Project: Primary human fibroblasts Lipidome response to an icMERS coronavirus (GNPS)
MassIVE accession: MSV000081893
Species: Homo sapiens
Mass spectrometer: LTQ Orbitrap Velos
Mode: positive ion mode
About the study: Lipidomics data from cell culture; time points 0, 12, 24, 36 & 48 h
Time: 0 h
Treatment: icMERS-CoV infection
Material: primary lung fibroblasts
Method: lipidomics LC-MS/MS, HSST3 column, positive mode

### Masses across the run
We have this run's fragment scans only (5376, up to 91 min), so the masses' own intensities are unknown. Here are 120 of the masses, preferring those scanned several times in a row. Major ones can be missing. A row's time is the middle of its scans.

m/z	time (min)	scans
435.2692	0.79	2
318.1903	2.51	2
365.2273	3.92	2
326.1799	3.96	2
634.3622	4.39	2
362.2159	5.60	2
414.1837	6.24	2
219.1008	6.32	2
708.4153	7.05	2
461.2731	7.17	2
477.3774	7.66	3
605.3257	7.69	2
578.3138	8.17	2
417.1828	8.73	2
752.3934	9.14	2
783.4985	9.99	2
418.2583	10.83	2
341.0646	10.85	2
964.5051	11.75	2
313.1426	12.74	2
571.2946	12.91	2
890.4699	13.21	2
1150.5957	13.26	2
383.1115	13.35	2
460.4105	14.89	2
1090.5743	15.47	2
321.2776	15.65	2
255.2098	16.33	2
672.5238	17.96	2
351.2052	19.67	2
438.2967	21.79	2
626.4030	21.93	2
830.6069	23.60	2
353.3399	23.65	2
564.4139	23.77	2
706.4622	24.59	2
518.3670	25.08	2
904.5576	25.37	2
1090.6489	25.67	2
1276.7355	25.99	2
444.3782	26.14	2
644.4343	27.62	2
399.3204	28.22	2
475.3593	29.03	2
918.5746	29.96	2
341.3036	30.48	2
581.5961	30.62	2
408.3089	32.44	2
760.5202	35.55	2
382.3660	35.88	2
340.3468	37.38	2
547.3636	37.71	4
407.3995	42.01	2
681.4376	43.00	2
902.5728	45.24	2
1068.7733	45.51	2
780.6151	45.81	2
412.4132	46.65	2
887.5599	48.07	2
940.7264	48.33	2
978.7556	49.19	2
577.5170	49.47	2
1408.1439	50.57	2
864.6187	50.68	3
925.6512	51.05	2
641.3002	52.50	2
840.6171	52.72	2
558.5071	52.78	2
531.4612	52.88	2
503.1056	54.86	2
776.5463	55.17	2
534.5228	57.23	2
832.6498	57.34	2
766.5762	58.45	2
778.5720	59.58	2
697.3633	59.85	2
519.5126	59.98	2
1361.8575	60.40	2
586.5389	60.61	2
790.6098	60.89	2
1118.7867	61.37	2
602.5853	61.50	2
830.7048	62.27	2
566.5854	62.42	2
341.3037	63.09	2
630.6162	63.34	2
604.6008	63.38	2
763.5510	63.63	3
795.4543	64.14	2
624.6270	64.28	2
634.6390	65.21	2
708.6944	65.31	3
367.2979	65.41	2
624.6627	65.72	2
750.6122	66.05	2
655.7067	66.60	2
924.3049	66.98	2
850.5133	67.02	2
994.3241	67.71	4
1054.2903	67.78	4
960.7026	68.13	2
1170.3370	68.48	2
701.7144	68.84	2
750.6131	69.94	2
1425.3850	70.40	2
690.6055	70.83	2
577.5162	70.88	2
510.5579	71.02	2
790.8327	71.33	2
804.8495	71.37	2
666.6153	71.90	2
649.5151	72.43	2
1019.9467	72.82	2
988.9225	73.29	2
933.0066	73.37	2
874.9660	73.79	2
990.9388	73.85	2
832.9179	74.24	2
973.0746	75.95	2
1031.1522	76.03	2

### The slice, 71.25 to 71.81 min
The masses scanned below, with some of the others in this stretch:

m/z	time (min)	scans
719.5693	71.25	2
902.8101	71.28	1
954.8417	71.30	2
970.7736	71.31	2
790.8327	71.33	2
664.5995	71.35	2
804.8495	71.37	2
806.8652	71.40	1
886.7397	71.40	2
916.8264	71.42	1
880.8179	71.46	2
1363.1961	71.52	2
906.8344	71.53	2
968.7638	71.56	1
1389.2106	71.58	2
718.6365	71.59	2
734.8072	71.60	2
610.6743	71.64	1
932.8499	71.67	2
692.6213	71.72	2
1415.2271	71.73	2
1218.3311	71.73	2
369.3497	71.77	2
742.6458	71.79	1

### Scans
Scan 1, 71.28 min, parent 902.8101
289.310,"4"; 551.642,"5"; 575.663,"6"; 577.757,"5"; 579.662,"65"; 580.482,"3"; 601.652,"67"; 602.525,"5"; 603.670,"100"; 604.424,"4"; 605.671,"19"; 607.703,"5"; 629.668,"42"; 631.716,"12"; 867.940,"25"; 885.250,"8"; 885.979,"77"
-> The ion is C57H108NO6+. This scan alone may not settle the call.

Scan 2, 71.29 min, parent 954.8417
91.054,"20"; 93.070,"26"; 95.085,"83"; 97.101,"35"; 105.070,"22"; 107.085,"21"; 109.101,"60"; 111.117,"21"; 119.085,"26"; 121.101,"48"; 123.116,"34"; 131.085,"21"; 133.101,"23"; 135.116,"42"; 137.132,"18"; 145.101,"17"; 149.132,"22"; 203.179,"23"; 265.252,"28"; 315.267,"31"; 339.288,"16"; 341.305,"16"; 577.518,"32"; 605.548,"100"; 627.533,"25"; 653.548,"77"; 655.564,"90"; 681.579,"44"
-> Lipid: TG 58:5 (C61H108O6, [M+NH4]+). Only the total of carbons and double bonds is known.
Peaks:
- 681.579 C45H77O4+
- 655.564 C43H75O4+
- 653.548 C43H73O4+
- 627.533 C41H71O4+
- 605.548 C39H73O4+
- 577.518 C37H69O4+
- 341.305 C21H41O3+
- 339.288 C21H39O3+
- 315.267 C22H35O+
- 265.252 C18H33O+
- 203.179 C15H23+
- 149.132 C11H17+
- 145.101 C11H13+
- 137.132 C10H17+
- 135.116 C10H15+
- 133.101 C10H13+
- 131.085 C10H11+
- 123.116 C9H15+
- 121.101 C9H13+
- 119.085 C9H11+
- 111.117 C8H15+
- 109.101 C8H13+
- 107.085 C8H11+
- 105.070 C8H9+
- 97.101 C7H13+
- 95.085 C7H11+
- 93.070 C7H9+
- 91.054 C7H7+

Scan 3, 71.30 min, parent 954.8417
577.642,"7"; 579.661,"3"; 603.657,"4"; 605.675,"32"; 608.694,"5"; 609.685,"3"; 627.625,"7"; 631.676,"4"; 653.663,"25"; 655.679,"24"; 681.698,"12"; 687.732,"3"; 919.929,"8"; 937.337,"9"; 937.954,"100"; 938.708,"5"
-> Ion formula probably C61H112NO6+. This scan alone may not settle the call. Much of the strong signal is not assigned to this ion.

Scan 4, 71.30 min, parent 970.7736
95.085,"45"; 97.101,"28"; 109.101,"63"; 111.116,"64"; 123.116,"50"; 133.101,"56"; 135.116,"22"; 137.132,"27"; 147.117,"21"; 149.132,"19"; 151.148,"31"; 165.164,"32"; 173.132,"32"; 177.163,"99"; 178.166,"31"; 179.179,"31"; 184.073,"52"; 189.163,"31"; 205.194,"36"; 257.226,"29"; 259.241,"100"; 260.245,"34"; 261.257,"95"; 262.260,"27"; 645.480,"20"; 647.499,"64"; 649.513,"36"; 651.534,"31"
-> Low-mass fragments fit 173.132 C13H17+, 165.164 C12H21+, 151.148 C11H19+, 149.132 C11H17+, 147.117 C11H15+, 137.132 C10H17+, 135.116 C10H15+, 133.101 C10H13+, 123.116 C9H15+, 111.116 C8H15+, 109.101 C8H13+, 97.101 C7H13+, 95.085 C7H11+.

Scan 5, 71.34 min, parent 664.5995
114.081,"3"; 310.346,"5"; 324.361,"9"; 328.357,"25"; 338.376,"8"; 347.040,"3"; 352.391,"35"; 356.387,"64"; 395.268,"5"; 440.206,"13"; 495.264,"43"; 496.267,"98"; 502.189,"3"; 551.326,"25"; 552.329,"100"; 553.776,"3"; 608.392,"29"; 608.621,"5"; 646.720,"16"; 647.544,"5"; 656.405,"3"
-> Ion formula probably C45H78NO2+. This scan alone may not settle the call.

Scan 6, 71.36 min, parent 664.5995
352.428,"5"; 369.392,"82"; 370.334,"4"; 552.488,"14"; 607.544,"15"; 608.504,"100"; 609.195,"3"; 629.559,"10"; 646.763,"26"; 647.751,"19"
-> Ion formula probably C45H78NO2+. This scan alone may not settle the call. Much of the strong signal is not assigned to this ion.

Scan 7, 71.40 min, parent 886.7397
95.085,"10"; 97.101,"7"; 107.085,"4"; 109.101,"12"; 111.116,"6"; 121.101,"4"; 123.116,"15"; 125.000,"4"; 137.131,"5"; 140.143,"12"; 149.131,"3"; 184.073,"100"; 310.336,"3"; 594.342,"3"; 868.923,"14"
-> Low-mass fragments fit 140.143 C9H18N+, 123.116 C9H15+, 111.116 C8H15+, 109.101 C8H13+, 97.101 C7H13+, 95.085 C7H11+.

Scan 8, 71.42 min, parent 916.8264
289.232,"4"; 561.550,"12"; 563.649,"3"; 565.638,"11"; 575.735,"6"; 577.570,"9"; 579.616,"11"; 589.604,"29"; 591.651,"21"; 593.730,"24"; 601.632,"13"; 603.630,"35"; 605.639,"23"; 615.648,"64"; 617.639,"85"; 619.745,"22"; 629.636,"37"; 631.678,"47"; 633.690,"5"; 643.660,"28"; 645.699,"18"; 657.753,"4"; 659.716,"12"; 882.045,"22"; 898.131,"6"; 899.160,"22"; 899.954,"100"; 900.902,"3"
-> The ion is C58H110NO6+. This scan alone may not settle the call.

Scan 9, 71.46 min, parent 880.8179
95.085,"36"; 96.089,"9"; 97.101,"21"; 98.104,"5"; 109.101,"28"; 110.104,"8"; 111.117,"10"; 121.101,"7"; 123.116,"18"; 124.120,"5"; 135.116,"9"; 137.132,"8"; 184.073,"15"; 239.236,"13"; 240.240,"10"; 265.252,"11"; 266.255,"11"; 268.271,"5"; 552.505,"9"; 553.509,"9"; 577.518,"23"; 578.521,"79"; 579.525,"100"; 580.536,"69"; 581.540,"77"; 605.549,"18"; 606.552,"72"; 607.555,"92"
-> Low-mass fragments fit 137.132 C10H17+, 135.116 C10H15+, 123.116 C9H15+, 121.101 C9H13+, 111.117 C8H15+, 109.101 C8H13+, 97.101 C7H13+, 95.085 C7H11+.

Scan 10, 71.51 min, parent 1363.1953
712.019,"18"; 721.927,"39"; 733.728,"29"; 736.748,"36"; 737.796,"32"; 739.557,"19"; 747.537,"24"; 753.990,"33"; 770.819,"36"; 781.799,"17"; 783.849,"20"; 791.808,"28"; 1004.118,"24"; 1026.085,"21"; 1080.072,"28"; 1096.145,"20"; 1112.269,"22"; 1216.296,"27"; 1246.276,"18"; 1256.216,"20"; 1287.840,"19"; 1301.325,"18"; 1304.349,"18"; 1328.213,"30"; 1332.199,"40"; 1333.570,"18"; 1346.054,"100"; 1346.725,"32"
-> Ion formula probably C94H156NO4+. Another ion of the same compound would help confirm this. Much of the strong signal is not assigned to this ion.

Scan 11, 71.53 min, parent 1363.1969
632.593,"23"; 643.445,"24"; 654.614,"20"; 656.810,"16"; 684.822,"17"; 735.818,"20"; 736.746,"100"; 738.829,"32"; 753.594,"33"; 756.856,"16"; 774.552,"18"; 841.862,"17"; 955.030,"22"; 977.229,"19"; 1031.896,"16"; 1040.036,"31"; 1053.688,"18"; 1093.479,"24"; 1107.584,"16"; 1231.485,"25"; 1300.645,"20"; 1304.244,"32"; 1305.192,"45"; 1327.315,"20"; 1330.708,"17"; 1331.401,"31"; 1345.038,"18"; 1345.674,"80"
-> Ion formula probably C94H156NO4+. Another ion of the same compound would help confirm this.

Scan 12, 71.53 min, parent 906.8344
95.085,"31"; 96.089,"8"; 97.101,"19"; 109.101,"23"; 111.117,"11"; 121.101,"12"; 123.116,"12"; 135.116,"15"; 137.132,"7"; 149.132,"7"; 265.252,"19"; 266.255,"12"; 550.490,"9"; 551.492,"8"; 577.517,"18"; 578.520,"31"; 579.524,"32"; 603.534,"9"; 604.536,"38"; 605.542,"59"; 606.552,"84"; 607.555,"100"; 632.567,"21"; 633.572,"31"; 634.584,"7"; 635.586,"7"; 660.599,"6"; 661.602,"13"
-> Low-mass fragments fit 149.132 C11H17+, 137.132 C10H17+, 135.116 C10H15+, 123.116 C9H15+, 121.101 C9H13+, 111.117 C8H15+, 109.101 C8H13+, 97.101 C7H13+, 95.085 C7H11+.

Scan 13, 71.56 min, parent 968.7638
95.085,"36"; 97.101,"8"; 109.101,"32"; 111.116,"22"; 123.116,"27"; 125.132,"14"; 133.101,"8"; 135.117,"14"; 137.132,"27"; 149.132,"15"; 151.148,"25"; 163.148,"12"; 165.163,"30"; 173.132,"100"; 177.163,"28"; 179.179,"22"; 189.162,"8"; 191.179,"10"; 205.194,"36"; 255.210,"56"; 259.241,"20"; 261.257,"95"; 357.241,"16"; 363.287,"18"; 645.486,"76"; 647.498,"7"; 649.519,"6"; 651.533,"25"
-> Ion C63H102NO6+, likely [M+NH4]+ of C63H98O6; structure open.
Peaks:
- 651.533 C43H71O4+
- 649.519 C43H69O4+
- 645.486 C43H65O4+
- 363.287 C23H39O3+
- 357.241 C23H33O3+
- 261.257 C19H33+
- 259.241 C19H31+
- 255.210 C19H27+
- 205.194 C15H25+
- 191.179 C14H23+
- 189.162 C14H21+
- 179.179 C13H23+
- 177.163 C13H21+
- 173.132 C13H17+
- 165.163 C12H21+
- 163.148 C12H19+
- 151.148 C11H19+
- 149.132 C11H17+
- 137.132 C10H17+
- 135.117 C10H15+
- 133.101 C10H13+
- 125.132 C9H17+
- 123.116 C9H15+
- 111.116 C8H15+
- 109.101 C8H13+
- 97.101 C7H13+
- 95.085 C7H11+

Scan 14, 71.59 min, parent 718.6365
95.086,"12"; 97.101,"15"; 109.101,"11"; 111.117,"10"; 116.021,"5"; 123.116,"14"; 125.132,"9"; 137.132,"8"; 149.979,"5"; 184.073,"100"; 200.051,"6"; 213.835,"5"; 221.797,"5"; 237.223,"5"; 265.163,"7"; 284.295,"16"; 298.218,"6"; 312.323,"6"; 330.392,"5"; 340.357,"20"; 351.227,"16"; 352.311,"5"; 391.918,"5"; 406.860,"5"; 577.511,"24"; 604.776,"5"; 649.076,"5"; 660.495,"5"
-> Low-mass fragments fit 137.132 C10H17+, 125.132 C9H17+, 123.116 C9H15+, 111.117 C8H15+, 109.101 C8H13+, 97.101 C7H13+, 95.086 C7H11+.

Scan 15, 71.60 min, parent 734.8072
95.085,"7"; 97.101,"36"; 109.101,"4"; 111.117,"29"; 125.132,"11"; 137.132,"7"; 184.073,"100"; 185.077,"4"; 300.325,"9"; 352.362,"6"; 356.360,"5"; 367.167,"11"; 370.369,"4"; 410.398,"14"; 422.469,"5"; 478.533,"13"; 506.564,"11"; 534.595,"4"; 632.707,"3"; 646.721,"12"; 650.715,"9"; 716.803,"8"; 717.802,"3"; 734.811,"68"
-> Low-mass fragments fit 137.132 C10H17+, 125.132 C9H17+, 111.117 C8H15+, 97.101 C7H13+, 95.085 C7H11+.

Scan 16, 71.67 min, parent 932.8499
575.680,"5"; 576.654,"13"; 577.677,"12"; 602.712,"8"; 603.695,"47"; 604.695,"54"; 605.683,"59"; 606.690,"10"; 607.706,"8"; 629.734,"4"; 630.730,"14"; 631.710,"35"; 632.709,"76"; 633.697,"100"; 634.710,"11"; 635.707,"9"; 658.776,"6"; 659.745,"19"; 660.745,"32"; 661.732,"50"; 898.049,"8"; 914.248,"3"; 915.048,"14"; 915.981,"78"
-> Ion formula probably C59H112NO6+. The selected precursor is its M+2 isotope peak.

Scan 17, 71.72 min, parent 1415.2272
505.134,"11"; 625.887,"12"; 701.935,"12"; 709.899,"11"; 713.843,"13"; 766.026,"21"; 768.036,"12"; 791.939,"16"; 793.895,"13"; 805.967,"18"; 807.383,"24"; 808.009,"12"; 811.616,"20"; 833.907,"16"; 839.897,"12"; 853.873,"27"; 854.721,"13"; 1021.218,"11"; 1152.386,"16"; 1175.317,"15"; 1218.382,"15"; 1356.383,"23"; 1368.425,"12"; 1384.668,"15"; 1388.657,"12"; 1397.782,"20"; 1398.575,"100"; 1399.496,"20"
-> Ion formula probably C98H160NO4+. Another ion of the same compound would help confirm this.

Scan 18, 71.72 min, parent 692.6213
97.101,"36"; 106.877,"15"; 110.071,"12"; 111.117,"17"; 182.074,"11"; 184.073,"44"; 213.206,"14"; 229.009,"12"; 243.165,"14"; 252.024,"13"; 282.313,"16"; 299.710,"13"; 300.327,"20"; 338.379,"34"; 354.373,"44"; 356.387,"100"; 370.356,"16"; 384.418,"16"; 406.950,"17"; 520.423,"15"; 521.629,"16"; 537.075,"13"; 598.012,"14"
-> Low-mass fragments fit 111.117 C8H15+, 110.071 C5H8N3+, 97.101 C7H13+.

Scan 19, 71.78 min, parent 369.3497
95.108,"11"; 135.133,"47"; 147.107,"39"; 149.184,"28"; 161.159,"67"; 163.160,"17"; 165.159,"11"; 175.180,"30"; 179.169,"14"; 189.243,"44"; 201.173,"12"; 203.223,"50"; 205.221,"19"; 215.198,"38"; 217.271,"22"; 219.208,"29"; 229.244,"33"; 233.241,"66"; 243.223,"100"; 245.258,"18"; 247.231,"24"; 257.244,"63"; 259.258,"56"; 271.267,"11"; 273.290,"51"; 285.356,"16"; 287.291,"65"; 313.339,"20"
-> The ion is C27H45+. This scan alone may not settle the call. Much of the strong signal is not assigned to this ion.

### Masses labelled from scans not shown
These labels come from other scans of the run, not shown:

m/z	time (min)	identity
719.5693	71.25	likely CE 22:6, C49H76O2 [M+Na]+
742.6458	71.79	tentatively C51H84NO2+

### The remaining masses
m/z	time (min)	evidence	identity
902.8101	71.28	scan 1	probably C57H108NO6+
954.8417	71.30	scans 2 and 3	TG 58:5, C61H108O6 [M+NH4]+
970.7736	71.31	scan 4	unknown
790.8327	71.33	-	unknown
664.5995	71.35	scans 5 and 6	tentatively C45H78NO2+
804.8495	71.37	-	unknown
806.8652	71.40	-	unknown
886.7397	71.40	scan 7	unknown
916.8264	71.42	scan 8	probably C58H110NO6+
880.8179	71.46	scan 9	unknown
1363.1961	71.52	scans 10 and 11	tentatively C94H156NO4+ (the spectrum may be mixed)
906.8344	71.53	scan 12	unknown
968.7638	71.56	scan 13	probably C63H98O6 [M+NH4]+
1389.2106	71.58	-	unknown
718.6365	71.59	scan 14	unknown
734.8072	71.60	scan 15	unknown
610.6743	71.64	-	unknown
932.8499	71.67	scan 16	perhaps an isotope peak of C59H112NO6+
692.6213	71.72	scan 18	unknown
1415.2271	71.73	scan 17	tentatively C98H160NO4+
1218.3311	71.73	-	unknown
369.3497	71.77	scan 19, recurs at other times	probably C27H45+ (the spectrum may be mixed) (perhaps background, or a peak's tail)